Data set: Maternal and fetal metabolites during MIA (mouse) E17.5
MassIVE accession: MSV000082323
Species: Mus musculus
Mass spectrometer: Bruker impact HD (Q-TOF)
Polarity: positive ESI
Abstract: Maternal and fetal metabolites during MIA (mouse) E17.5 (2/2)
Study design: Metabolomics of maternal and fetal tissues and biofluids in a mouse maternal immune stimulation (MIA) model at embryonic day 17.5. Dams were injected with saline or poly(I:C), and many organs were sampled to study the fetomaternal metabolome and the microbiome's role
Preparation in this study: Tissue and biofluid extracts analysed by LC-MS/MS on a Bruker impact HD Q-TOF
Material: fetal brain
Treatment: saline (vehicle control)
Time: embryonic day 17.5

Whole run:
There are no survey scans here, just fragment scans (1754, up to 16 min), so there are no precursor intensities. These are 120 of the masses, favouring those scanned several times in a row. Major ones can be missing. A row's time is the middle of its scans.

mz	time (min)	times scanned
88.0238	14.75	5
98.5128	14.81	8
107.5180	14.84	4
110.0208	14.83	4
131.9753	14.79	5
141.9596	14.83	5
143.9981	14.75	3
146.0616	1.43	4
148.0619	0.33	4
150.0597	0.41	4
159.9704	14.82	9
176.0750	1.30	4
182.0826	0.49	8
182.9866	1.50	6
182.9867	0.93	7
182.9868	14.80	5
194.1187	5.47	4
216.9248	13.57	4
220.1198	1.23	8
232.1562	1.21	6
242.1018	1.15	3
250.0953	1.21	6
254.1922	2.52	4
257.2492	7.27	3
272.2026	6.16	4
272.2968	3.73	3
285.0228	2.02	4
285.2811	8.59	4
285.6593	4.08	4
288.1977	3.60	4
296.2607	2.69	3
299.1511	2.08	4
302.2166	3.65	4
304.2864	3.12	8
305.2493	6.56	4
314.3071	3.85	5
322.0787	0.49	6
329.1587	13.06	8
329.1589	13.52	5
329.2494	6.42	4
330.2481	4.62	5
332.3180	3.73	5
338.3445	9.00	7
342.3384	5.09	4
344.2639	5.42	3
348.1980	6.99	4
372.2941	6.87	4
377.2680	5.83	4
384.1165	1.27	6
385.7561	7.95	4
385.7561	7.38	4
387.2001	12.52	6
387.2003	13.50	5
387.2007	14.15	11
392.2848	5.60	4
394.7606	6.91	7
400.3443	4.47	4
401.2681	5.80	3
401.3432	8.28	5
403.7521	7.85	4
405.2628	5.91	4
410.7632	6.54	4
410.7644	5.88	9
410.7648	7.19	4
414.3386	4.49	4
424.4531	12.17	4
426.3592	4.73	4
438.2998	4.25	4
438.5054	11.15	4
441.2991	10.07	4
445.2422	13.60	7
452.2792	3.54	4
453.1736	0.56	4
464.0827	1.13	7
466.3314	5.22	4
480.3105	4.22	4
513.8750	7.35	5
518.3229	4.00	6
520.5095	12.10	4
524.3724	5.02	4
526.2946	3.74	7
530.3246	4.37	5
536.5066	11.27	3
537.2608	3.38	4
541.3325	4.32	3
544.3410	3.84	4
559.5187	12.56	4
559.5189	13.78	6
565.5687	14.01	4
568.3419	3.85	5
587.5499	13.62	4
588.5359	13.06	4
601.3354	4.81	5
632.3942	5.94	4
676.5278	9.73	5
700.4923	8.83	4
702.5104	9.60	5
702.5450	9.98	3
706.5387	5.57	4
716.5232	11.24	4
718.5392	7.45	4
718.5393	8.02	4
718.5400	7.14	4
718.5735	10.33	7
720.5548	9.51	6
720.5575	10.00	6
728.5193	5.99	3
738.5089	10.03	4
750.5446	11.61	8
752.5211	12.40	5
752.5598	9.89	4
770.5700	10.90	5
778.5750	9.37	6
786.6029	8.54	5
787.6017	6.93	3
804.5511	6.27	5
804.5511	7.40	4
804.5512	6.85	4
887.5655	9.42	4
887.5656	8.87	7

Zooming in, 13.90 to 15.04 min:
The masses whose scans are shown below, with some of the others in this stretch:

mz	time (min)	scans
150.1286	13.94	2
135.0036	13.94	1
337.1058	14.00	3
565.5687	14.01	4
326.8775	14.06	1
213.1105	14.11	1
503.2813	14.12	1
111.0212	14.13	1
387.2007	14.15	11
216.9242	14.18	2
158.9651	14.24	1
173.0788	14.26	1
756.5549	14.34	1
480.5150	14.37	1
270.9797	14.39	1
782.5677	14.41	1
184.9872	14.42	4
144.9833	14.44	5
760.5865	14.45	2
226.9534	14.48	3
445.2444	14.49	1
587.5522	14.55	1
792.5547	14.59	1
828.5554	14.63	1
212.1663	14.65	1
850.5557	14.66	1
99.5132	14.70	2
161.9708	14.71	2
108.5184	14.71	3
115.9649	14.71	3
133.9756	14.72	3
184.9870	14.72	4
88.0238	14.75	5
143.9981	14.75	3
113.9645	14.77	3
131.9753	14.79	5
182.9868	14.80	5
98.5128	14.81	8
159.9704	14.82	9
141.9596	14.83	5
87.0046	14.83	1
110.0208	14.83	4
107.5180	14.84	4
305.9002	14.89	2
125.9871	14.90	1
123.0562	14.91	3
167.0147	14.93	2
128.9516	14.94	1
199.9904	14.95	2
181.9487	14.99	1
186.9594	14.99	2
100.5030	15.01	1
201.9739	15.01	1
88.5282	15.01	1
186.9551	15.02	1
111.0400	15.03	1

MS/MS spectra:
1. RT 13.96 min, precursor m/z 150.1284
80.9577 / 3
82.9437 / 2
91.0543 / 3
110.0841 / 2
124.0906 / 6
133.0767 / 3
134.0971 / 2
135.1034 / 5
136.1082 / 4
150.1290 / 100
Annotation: Ion formula probably C10H16N+.

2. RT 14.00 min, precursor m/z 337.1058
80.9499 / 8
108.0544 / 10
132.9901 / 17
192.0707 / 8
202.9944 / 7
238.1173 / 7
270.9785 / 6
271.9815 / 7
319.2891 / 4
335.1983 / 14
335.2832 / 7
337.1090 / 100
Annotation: Ion formula probably C18H18NaO5+.

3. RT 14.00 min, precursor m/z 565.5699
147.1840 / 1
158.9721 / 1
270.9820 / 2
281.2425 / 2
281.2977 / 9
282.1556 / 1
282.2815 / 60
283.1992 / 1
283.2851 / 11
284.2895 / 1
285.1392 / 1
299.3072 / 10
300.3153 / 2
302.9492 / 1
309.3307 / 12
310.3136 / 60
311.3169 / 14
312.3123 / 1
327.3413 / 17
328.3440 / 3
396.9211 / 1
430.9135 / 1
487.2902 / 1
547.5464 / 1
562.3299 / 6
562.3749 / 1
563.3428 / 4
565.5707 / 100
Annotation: Tentatively N-[2-(hexadecanoylamino)ethyl]octadecanamide, CCCCCCCCCCCCCCCCCC(=O)NCCNC(=O)CCCCCCCCCCCCCCC or a related isomer (C36H72N2O2, [M+H]+).
Peak formulas, by exact mass:
m/z 565.5707 precursor
m/z 327.3413 C20H43N2O+
m/z 310.3136 C20H40NO+
m/z 309.3307 C20H41N2+
m/z 299.3072 C18H39N2O+
m/z 282.2815 C18H36NO+
m/z 281.2977 C18H37N2+
Structure candidates for C36H72N2O2 [M+H]+, most likely first:
N-[2-(hexadecanoylamino)ethyl]octadecanamide, CCCCCCCCCCCCCCCCCC(=O)NCCNC(=O)CCCCCCCCCCCCCCC 43%
other 57%

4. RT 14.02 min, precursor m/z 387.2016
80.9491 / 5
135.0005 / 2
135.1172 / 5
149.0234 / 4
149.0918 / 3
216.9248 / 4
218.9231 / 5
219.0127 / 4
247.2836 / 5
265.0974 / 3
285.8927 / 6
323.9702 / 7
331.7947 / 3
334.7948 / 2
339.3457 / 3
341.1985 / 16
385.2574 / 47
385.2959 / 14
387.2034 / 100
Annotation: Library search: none. Formula: undetermined. Mass differences fit CH2O2 to 341.1985. Low-mass fragments fit 149.0918 C5H13N2O3+.

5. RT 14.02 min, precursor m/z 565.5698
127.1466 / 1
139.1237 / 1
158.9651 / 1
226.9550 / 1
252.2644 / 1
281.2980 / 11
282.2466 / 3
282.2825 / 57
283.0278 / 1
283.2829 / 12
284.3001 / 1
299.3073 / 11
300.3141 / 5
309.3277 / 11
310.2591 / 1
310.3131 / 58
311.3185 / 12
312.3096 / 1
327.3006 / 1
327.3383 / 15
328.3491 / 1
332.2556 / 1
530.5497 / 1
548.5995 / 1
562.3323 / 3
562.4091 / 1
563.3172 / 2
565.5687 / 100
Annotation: Tentatively N-[2-(hexadecanoylamino)ethyl]octadecanamide, CCCCCCCCCCCCCCCCCC(=O)NCCNC(=O)CCCCCCCCCCCCCCC or a related isomer (C36H72N2O2, [M+H]+). Likely class: Fatty Acyls.
Peak formulas, by exact mass:
m/z 565.5687 precursor
m/z 327.3383 C20H43N2O+
m/z 310.3131 C20H40NO+
m/z 309.3277 C20H41N2+
m/z 299.3073 C18H39N2O+
m/z 282.2825 C18H36NO+
m/z 282.2466 C17H32NO2+
m/z 281.2980 C18H37N2+
Structure candidates for C36H72N2O2 [M+H]+, most likely first:
N-[2-(hexadecanoylamino)ethyl]octadecanamide, CCCCCCCCCCCCCCCCCC(=O)NCCNC(=O)CCCCCCCCCCCCCCC 43%
other 57%

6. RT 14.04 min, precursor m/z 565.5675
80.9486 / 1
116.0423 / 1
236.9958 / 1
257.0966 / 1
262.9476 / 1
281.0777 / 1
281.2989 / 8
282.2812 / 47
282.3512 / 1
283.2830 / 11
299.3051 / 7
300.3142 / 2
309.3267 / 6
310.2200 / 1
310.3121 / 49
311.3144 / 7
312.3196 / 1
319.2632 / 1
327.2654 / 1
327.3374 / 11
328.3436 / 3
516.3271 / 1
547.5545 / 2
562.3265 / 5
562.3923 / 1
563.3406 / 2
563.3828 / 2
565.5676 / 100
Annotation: Tentatively N-[2-(hexadecanoylamino)ethyl]octadecanamide, CCCCCCCCCCCCCCCCCC(=O)NCCNC(=O)CCCCCCCCCCCCCCC or a related isomer (C36H72N2O2, [M+H]+).
Peak formulas, by exact mass:
m/z 565.5676 precursor
m/z 327.3374 C20H43N2O+
m/z 310.3121 C20H40NO+
m/z 309.3267 C20H41N2+
m/z 299.3051 C18H39N2O+
m/z 282.2812 C18H36NO+
m/z 281.2989 C18H37N2+
Structure candidates for C36H72N2O2 [M+H]+, most likely first:
N-[2-(hexadecanoylamino)ethyl]octadecanamide, CCCCCCCCCCCCCCCCCC(=O)NCCNC(=O)CCCCCCCCCCCCCCC 43%
other 57%

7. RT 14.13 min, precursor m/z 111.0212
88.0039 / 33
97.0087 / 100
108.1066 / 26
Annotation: Ion formula probably C2H8O3P+.

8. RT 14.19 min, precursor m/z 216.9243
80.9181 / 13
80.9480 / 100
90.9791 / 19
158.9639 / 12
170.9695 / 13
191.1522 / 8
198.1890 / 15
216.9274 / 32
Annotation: Reads as salt cluster ion (C2H2O4ClNa4+). This scan alone may not settle the call.

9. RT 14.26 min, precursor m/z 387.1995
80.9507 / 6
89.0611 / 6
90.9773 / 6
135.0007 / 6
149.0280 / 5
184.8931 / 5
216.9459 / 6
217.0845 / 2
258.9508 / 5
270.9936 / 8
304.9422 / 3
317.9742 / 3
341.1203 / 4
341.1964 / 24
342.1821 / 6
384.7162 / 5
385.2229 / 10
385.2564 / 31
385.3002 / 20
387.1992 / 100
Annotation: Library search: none. Formula: undetermined. Mass differences fit CH2O2 to 341.1964. Low-mass fragments fit 89.0611 C4H9O2+.

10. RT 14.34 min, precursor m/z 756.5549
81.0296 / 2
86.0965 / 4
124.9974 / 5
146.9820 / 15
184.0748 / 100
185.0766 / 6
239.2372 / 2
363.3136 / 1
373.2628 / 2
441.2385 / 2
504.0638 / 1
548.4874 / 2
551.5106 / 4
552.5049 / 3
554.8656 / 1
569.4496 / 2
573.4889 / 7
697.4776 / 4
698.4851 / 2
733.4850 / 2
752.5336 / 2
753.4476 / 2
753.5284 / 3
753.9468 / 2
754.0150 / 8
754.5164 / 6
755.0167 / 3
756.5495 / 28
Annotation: Likely formula C42H78NO8P ([M+H]+, ion C42H79NO8P+). Likely class: Glycerophospholipids.
Peak formulas, by exact mass:
m/z 573.4889 C37H65O4+
m/z 184.0748 C5H15NO4P+
m/z 86.0965 C5H12N+

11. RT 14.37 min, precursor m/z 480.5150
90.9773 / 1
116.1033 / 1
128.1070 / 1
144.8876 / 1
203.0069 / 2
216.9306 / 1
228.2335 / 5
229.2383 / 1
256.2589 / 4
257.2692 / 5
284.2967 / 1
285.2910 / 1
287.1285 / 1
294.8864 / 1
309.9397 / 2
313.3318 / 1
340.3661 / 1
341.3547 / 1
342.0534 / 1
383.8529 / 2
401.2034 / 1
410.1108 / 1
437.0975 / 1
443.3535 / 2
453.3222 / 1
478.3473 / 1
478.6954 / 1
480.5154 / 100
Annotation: Ion formula probably C32H66NO+.

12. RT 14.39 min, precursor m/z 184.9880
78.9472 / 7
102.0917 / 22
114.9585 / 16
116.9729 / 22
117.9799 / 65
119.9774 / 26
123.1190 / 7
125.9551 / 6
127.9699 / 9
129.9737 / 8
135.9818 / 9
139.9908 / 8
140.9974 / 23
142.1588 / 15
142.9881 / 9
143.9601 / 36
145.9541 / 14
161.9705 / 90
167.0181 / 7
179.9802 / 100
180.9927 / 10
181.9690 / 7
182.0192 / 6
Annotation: Reads as inorganic or metal-containing ion.

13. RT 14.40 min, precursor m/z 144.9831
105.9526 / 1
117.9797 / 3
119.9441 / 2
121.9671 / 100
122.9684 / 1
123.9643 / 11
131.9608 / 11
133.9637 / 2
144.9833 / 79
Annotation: Reads as inorganic or metal-containing ion.

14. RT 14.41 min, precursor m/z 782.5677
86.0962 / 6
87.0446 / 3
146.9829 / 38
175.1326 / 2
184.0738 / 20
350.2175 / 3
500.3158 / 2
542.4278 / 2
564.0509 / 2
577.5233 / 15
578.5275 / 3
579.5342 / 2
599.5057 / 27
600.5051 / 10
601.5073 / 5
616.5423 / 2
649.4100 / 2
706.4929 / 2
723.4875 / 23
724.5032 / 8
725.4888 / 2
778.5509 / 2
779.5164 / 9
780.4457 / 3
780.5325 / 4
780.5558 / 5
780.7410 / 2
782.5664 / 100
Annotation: [M+Na]+ of PC 34:1, C42H82NO8P.
Peak formulas, by exact mass:
m/z 782.5664 precursor
m/z 175.1326 C9H19O3+
m/z 146.9829 C2H5NaO4P+
m/z 87.0446 C4H7O2+
m/z 86.0962 C5H12N+

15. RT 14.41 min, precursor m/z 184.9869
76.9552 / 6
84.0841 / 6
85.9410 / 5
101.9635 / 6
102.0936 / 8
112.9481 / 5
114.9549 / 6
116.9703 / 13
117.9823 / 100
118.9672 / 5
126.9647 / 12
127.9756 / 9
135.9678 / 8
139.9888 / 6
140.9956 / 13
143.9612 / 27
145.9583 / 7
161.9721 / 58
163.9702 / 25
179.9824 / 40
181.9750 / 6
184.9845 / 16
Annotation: Reads as inorganic or metal-containing ion.

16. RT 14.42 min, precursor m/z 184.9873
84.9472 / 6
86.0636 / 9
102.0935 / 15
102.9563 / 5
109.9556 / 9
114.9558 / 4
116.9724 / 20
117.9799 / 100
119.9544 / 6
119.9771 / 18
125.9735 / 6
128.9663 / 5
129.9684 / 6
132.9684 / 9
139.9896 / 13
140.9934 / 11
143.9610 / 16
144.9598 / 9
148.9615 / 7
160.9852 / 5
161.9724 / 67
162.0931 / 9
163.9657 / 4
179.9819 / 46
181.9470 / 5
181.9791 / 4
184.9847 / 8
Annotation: Reads as inorganic or metal-containing ion.

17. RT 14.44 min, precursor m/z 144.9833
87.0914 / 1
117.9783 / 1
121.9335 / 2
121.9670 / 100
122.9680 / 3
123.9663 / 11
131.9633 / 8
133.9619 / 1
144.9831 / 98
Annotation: Reads as inorganic or metal-containing ion. This scan alone may not settle the call.

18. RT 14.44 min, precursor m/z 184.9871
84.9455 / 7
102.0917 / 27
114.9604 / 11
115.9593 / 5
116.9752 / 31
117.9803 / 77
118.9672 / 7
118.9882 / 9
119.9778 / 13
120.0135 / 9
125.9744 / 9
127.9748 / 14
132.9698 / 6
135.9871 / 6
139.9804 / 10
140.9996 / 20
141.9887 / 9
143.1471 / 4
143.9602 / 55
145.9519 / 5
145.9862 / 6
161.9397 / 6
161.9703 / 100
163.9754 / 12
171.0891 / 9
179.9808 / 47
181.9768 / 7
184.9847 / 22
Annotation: Reads as inorganic or metal-containing ion.

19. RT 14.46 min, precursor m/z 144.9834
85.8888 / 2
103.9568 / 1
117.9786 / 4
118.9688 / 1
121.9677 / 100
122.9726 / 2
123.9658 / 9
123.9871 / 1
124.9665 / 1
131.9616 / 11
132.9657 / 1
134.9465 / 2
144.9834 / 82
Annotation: Reads as inorganic or metal-containing ion.

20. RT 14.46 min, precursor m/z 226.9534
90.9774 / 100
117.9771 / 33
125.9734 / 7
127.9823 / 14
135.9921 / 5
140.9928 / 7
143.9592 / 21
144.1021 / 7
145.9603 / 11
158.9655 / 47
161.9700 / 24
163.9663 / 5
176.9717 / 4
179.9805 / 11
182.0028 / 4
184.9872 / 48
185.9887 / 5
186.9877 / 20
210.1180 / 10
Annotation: Reads as salt cluster ion. This scan alone may not settle the call.

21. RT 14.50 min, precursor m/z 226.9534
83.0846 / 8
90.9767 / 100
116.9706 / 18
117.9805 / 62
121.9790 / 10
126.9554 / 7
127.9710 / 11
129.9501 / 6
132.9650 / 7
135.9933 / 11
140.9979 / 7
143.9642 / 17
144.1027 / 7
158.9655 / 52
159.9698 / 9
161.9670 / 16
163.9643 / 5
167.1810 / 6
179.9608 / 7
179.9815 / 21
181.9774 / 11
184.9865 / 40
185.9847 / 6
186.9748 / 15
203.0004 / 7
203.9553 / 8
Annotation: Reads as salt cluster ion.

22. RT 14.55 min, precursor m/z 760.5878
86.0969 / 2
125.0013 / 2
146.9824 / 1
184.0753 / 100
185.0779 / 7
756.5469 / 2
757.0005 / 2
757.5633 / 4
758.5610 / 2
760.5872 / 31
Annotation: PC 34:1, C42H82NO8P, [M+H]+; phosphatidylcholine by its class-specific fragments. Sum composition; the individual chains are not resolved.
Peak formulas, by exact mass:
m/z 760.5872 precursor
m/z 184.0753 C5H15NO4P+

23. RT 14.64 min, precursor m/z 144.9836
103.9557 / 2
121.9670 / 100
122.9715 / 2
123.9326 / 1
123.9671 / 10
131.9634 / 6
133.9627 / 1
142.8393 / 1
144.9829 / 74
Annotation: Ion formula probably C5H2N2NaS+. The call may need more than this one scan. Some main peaks are unassigned, so the spectrum may be mixed.

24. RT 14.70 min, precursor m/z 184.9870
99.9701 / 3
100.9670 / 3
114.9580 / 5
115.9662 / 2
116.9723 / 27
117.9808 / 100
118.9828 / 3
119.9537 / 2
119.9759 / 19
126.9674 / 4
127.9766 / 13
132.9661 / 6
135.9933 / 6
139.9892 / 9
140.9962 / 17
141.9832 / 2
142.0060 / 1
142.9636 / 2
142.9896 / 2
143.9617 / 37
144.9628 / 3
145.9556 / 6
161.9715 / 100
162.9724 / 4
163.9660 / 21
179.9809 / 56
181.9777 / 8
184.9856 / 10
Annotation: Reads as inorganic or metal-containing ion.

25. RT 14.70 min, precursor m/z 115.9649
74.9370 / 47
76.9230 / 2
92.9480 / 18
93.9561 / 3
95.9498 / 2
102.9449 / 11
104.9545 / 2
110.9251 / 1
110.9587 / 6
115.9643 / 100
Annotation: Reads as inorganic or metal-containing ion.

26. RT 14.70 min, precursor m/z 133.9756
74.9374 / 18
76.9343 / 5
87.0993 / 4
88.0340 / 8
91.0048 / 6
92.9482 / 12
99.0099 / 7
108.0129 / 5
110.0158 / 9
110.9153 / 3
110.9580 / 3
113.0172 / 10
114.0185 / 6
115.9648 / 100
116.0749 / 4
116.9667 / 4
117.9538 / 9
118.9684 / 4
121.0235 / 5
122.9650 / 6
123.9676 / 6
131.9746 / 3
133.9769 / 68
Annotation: Reads as inorganic or metal-containing ion.

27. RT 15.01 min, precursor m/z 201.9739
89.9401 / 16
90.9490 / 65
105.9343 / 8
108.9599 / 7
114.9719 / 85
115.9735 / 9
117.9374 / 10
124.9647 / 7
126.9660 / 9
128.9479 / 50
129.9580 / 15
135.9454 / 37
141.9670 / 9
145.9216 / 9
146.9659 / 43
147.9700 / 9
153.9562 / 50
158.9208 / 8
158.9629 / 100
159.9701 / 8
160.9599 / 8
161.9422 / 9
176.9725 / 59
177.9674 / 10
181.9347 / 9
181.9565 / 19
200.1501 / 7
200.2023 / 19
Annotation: Reads as inorganic or metal-containing ion.

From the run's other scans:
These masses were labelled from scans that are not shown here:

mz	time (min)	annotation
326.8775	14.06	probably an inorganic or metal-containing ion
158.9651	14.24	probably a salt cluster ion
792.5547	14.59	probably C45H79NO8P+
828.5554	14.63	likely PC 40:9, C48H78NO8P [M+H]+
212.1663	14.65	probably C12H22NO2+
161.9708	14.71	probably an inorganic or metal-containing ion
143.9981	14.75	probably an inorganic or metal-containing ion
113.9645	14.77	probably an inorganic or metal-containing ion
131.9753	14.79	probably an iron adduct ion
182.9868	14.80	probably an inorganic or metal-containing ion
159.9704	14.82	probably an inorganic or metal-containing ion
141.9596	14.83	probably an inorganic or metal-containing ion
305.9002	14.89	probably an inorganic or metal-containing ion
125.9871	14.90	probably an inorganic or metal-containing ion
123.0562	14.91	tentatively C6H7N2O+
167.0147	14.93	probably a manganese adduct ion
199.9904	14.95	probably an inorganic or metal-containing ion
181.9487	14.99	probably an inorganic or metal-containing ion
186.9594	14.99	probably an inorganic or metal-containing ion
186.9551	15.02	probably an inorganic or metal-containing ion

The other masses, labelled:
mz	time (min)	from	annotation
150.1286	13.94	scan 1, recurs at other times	tentatively C10H16N+ (perhaps background, or a peak's tail)
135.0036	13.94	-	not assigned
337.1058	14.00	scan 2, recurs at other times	tentatively C18H18NaO5+ (perhaps background, or a peak's tail)
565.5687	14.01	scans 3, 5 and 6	tentatively N-[2-(hexadecanoylamino)ethyl]octadecanamide or an isomer, C36H72N2O2 [M+H]+, usually a lab contaminant
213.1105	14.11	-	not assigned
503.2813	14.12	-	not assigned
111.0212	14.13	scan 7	tentatively C2H8O3P+
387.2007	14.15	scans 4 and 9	not assigned
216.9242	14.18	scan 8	probably a salt cluster ion
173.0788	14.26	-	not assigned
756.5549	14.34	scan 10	probably C42H78NO8P [M+H]+
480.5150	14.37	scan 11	tentatively C32H66NO+
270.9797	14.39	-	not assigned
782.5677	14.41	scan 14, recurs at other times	PC 34:1, C42H82NO8P [M+Na]+ (perhaps background, or a peak's tail)
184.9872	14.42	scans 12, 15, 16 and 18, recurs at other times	probably an inorganic or metal-containing ion (perhaps background, or a peak's tail)
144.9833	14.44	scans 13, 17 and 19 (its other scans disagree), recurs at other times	probably an inorganic or metal-containing ion (perhaps background, or a peak's tail)
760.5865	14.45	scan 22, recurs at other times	PC 34:1, C42H82NO8P [M+H]+ (perhaps background, or a peak's tail)
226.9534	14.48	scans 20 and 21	probably a salt cluster ion
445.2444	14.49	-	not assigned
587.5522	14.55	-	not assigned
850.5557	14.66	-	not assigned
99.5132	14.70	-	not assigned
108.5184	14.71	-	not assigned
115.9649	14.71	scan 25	probably an inorganic or metal-containing ion
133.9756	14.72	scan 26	probably an inorganic or metal-containing ion
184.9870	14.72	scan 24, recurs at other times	probably an inorganic or metal-containing ion (perhaps background, or a peak's tail)
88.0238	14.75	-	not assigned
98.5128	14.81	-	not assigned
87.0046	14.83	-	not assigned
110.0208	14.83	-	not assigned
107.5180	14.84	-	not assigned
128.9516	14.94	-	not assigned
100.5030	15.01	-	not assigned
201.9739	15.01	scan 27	probably an inorganic or metal-containing ion
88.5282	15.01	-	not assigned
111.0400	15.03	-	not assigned